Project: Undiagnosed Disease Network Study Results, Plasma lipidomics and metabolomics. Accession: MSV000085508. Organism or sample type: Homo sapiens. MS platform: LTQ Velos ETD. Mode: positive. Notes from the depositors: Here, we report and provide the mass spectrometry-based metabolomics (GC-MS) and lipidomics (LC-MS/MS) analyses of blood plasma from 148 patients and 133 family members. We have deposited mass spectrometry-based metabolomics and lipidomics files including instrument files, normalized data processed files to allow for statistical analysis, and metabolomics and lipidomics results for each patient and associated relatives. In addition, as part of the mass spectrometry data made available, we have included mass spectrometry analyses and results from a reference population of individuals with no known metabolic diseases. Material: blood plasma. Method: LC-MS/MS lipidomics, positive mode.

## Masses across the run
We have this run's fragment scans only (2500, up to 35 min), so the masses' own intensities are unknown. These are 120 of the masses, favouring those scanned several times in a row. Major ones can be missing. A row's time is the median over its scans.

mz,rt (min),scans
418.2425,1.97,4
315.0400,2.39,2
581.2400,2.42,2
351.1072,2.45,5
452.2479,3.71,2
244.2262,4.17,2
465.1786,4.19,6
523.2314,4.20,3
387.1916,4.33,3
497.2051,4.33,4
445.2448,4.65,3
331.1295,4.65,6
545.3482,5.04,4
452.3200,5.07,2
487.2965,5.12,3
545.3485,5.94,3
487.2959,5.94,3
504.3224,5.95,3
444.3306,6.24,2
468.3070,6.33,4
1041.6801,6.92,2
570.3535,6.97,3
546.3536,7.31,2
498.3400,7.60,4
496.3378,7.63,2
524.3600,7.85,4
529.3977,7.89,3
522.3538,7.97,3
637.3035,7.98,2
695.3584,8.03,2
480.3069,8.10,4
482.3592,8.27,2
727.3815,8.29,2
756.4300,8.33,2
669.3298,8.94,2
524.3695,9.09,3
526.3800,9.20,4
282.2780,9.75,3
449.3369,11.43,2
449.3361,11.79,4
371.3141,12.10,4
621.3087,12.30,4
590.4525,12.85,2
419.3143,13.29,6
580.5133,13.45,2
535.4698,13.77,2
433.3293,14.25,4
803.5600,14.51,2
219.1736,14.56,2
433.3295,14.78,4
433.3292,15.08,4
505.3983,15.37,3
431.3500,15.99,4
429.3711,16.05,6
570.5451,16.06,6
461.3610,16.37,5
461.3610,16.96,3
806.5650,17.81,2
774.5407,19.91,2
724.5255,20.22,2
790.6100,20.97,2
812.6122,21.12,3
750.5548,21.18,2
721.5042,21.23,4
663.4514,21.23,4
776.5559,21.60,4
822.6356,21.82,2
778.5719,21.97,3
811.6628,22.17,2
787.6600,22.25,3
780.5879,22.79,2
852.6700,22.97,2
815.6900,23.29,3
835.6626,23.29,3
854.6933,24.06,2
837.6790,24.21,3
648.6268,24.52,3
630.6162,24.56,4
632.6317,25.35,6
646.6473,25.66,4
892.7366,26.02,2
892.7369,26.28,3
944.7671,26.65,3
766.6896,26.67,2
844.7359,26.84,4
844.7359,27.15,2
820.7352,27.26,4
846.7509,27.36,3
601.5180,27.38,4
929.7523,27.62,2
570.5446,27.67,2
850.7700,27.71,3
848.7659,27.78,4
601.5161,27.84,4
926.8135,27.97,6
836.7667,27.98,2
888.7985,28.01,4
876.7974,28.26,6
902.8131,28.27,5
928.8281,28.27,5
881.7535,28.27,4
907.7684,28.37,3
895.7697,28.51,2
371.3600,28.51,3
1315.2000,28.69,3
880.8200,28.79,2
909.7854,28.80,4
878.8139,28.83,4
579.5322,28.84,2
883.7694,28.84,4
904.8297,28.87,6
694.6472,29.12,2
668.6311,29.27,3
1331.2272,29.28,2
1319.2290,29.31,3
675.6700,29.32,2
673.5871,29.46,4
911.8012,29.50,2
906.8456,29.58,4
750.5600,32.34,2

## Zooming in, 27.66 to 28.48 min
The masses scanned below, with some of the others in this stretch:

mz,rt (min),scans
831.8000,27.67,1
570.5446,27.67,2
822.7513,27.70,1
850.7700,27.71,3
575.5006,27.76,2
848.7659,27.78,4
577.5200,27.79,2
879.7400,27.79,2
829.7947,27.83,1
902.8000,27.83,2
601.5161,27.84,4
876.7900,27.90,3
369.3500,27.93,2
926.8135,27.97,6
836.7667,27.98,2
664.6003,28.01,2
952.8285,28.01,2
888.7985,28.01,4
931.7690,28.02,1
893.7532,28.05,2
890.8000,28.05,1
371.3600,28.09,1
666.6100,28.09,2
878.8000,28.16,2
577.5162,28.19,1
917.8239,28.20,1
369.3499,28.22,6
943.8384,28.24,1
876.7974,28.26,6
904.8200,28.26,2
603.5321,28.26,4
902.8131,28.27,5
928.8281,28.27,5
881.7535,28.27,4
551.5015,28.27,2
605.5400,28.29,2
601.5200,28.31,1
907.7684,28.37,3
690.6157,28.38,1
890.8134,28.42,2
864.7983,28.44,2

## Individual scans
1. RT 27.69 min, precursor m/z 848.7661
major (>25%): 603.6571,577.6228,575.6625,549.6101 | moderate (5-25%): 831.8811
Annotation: Composition C53H102NO6+; not identified further. This scan alone may not settle the call.

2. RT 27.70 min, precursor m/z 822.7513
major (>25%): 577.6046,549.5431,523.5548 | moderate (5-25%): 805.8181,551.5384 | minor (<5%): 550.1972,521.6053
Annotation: Tentative composition C51H100NO6+. This scan alone may not settle the call.

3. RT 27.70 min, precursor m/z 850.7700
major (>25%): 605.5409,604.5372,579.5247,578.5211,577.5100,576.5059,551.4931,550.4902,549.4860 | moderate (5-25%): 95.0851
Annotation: Small ions: 95.0851 C7H11+.

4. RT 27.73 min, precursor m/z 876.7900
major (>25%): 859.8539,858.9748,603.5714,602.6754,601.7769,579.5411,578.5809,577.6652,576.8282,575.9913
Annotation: Tentative composition C55H104NO6+. What was isolated is the M+2 isotope of that ion.

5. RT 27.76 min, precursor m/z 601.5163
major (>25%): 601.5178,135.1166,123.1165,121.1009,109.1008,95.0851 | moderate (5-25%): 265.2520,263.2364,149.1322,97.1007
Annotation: Tentative composition C39H69O4+. (p = 0.85).
Annotated peaks:
  601.5178 C39H69O4+ (precursor)
  265.2520 C18H33O+
  263.2364 C18H31O+
  149.1322 C11H17+
  135.1166 C10H15+
  123.1165 C9H15+
  121.1009 C9H13+
  109.1008 C8H13+
  97.1007 C7H13+
  95.0851 C7H11+

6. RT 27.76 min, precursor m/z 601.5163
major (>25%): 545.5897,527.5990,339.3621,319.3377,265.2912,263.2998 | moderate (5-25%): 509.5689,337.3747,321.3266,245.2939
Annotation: Tentative composition C39H69O4+. This scan alone may not settle the call.

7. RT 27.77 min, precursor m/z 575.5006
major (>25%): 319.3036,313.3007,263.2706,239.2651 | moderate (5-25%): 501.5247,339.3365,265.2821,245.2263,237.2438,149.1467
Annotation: Tentative composition C37H67O4+.

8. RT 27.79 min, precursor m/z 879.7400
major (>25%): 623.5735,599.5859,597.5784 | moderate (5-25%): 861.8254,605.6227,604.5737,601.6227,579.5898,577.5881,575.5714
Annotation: Ion C55H100NaO6+, likely [M+Na]+ of C55H100O6; structure open. This scan alone may not settle the call. (p = 0.92).
Annotated peaks:
  605.6227 C41H81O2+
  601.6227 C40H82NaO+
  597.5784 C38H77O4+
  575.5714 C37H76NaO2+

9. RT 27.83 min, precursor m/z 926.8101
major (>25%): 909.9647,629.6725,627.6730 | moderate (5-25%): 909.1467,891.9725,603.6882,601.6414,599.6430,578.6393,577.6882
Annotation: Tentative composition C59H108NO6+. This scan alone may not settle the call.

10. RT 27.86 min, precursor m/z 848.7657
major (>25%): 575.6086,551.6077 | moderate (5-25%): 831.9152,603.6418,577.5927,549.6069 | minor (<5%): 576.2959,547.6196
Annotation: Composition C53H102NO6+; not identified further. This scan alone may not settle the call.

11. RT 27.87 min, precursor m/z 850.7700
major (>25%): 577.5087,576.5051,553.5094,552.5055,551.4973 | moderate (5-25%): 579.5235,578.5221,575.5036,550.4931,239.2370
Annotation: Tentative composition C53H102NO6+. What was isolated is the M+2 isotope of that ion.

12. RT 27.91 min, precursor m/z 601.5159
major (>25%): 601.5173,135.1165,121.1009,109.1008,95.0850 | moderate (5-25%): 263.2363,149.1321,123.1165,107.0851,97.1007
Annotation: Ion C39H69O4+, likely [M+H-H2O]+ of C39H70O5; structure open. (p = 0.85).
Annotated peaks:
  601.5173 C39H69O4+ (precursor)
  263.2363 C18H31O+
  149.1321 C11H17+
  135.1165 C10H15+
  123.1165 C9H15+
  121.1009 C9H13+
  109.1008 C8H13+
  107.0851 C8H11+
  97.1007 C7H13+
  95.0850 C7H11+

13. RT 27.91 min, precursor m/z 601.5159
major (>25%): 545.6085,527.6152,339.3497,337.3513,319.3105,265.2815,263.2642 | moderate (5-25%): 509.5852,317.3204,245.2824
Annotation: Tentative composition C39H69O4+. This scan alone may not settle the call.

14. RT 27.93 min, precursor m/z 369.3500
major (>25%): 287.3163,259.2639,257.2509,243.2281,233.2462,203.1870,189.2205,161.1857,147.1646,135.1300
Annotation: Composition C27H45+; not identified further. This scan alone may not settle the call. Some main peaks are unassigned, so the spectrum may be mixed.

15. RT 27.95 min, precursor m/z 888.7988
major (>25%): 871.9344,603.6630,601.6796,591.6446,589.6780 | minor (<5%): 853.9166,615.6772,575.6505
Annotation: Tentative composition C56H106NO6+.

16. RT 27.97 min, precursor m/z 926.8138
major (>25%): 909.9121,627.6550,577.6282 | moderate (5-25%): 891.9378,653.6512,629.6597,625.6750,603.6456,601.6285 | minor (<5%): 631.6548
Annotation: Tentative composition C59H108NO6+.

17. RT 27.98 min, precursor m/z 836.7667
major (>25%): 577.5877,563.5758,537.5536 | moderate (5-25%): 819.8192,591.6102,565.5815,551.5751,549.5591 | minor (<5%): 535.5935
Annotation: Tentative composition C52H102NO6+. This scan alone may not settle the call.

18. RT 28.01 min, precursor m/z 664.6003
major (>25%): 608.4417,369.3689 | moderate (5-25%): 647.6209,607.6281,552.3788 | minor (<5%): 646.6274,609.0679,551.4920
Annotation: Tentative composition C45H78NO2+. This scan alone may not settle the call. Some main peaks are unassigned, so the spectrum may be mixed.

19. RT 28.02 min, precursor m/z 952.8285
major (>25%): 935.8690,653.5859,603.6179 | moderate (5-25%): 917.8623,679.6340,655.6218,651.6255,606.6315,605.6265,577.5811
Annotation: Tentative composition C61H110NO6+. Some main peaks are unassigned, so the spectrum may be mixed.

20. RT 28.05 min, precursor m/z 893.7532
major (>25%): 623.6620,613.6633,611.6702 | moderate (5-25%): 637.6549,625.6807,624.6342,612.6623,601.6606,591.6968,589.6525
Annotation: Composition C56H102NaO6+; not identified further. This scan alone may not settle the call.

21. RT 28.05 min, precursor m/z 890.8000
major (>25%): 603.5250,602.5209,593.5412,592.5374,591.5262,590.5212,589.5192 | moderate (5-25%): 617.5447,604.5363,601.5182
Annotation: Unknown.

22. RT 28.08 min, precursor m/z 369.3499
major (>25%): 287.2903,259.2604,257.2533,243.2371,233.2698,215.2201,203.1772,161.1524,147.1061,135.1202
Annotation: Tentative composition C27H45+. This scan alone may not settle the call. Some main peaks are unassigned, so the spectrum may be mixed.

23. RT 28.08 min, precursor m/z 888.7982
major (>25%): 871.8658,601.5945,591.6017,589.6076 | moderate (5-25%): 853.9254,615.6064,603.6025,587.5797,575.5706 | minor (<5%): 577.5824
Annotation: Tentative composition C56H106NO6+.

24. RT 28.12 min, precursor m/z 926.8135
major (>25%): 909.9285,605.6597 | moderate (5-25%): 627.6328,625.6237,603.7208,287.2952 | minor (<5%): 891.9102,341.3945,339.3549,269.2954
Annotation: Composition C59H108NO6+; not identified further. This scan alone may not settle the call.

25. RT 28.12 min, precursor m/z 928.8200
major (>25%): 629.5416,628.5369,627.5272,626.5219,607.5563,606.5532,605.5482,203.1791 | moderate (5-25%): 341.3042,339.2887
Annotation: Composition C59H108NO6+; not identified further. What was isolated is the M+2 isotope of that ion.

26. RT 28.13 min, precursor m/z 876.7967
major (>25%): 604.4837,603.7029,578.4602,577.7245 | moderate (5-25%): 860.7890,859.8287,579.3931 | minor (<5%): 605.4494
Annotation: Composition C55H106NO6+; not identified further. This scan alone may not settle the call.

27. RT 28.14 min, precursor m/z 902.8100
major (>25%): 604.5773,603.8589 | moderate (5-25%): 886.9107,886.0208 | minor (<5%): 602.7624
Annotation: Tentative composition C57H108NO6+. This scan alone may not settle the call. Some main peaks are unassigned, so the spectrum may be mixed.

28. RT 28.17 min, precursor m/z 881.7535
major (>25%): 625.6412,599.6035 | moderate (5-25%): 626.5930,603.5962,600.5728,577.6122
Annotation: Composition C55H102NaO6+; not identified further. This scan alone may not settle the call.

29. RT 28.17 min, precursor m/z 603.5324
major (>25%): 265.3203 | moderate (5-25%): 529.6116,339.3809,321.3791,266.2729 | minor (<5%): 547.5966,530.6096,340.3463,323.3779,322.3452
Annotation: Tentative composition C39H71O4+. This scan alone may not settle the call. Some main peaks are unassigned, so the spectrum may be mixed.

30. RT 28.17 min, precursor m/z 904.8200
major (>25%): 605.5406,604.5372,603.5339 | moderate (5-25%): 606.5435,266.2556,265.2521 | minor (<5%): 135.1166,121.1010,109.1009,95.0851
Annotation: Composition C57H108NO6+; not identified further. What was isolated is the M+2 isotope of that ion.

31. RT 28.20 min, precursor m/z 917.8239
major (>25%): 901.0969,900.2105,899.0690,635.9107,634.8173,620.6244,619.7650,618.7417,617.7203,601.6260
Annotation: Tentative composition C57H109N2O6+. This scan alone may not settle the call.

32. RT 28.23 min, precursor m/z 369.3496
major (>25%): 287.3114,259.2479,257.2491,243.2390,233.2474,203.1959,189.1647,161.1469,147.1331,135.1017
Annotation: Tentative composition C27H45+. This scan alone may not settle the call. Some main peaks are unassigned, so the spectrum may be mixed.

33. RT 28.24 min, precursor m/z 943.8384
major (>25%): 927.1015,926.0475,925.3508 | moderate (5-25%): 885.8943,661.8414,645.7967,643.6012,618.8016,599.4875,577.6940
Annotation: Tentative composition C59H111N2O6+. This ion alone may not settle the call.

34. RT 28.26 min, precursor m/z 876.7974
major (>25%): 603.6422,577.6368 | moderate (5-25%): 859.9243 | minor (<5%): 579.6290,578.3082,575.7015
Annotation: Composition C55H106NO6+; not identified further. This scan alone may not settle the call.

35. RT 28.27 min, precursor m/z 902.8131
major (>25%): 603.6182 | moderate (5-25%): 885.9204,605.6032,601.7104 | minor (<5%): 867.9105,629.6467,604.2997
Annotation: Composition C57H108NO6+; not identified further. This scan alone may not settle the call.

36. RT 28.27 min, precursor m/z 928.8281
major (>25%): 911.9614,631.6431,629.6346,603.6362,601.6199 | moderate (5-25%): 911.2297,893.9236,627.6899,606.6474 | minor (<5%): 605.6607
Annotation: Composition C59H110NO6+; not identified further. This scan alone may not settle the call.

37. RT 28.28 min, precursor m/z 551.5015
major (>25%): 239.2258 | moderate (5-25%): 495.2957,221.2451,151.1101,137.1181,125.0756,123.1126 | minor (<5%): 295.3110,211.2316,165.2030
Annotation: Composition C35H67O4+; not identified further. This scan alone may not settle the call.

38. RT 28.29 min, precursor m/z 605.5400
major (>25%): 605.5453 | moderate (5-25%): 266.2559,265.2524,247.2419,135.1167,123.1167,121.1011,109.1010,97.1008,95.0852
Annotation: Small ions: 135.1167 C10H15+, 123.1167 C9H15+, 121.1011 C9H13+, 109.1010 C8H13+, 97.1008 C7H13+, 95.0852 C7H11+.

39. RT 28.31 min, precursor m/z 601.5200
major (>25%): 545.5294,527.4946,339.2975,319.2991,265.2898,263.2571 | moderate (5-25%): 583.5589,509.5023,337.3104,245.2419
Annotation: Unknown.

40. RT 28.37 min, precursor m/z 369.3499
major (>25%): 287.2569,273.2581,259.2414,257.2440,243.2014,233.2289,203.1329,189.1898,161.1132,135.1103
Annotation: Tentative composition C27H45+. Some main peaks are unassigned, so the spectrum may be mixed.

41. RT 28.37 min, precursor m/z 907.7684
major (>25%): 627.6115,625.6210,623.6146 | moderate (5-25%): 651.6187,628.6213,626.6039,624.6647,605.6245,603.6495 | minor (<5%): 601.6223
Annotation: Composition C57H104NaO6+; not identified further. This scan alone may not settle the call.

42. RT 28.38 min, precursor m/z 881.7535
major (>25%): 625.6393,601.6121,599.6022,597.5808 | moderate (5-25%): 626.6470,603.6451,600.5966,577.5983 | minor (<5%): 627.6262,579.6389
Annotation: Composition C55H102NaO6+; not identified further. This scan alone may not settle the call.

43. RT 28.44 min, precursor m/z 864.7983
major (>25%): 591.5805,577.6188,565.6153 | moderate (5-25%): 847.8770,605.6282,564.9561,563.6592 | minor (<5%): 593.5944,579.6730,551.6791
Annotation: Tentative composition C54H106NO6+.

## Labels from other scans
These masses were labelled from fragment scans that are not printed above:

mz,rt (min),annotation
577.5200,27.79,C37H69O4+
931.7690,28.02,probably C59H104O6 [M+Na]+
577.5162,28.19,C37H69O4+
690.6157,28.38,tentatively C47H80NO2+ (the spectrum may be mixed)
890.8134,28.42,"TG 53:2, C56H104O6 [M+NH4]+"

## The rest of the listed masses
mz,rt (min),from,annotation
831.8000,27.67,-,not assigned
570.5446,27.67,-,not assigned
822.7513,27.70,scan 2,tentatively C51H100NO6+
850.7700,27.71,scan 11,perhaps an isotope peak of C53H102NO6+
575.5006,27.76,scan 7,tentatively C37H67O4+
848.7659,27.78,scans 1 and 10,probably C53H102NO6+
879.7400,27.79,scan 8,probably C55H100O6 [M+Na]+
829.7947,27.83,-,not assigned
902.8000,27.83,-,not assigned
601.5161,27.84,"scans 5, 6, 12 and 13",probably C39H70O5 [M+H-H2O]+
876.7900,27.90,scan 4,perhaps an isotope peak of C55H104NO6+
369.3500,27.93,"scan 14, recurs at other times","probably C27H45+ (the spectrum may be mixed) (perhaps background, or a peak's tail)"
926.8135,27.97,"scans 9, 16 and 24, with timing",probably [M+NH4]+ of the molecule that gives 931.7690 (C59H104O6)
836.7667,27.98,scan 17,tentatively C52H102NO6+
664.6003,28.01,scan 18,tentatively C45H78NO2+ (the spectrum may be mixed)
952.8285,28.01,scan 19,tentatively C61H110NO6+ (the spectrum may be mixed)
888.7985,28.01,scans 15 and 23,tentatively C56H106NO6+
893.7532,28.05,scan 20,probably C56H102NaO6+
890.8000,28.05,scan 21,not assigned
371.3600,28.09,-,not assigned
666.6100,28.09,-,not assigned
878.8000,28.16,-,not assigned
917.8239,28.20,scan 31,tentatively C57H109N2O6+
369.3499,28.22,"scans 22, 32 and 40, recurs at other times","tentatively C27H45+ (the spectrum may be mixed) (perhaps background, or a peak's tail)"
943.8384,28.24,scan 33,tentatively C59H111N2O6+
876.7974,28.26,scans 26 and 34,probably C55H106NO6+
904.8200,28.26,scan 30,perhaps an isotope peak of C57H108NO6+
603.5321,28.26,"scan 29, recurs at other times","tentatively C39H71O4+ (the spectrum may be mixed) (perhaps background, or a peak's tail)"
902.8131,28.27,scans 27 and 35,tentatively C57H108NO6+ (the spectrum may be mixed)
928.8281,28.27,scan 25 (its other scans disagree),perhaps an isotope peak of C59H108NO6+
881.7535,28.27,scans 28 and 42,probably C55H102NaO6+
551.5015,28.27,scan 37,probably C35H67O4+
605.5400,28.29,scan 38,not assigned
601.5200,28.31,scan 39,not assigned
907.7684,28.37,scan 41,probably C57H104NaO6+
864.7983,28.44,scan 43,tentatively C54H106NO6+

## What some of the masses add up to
- At 28.02 min, 2 masses probably come from one molecule, C59H104O6: 931.7690 [M+Na]+ and 926.8135 [M+NH4]+.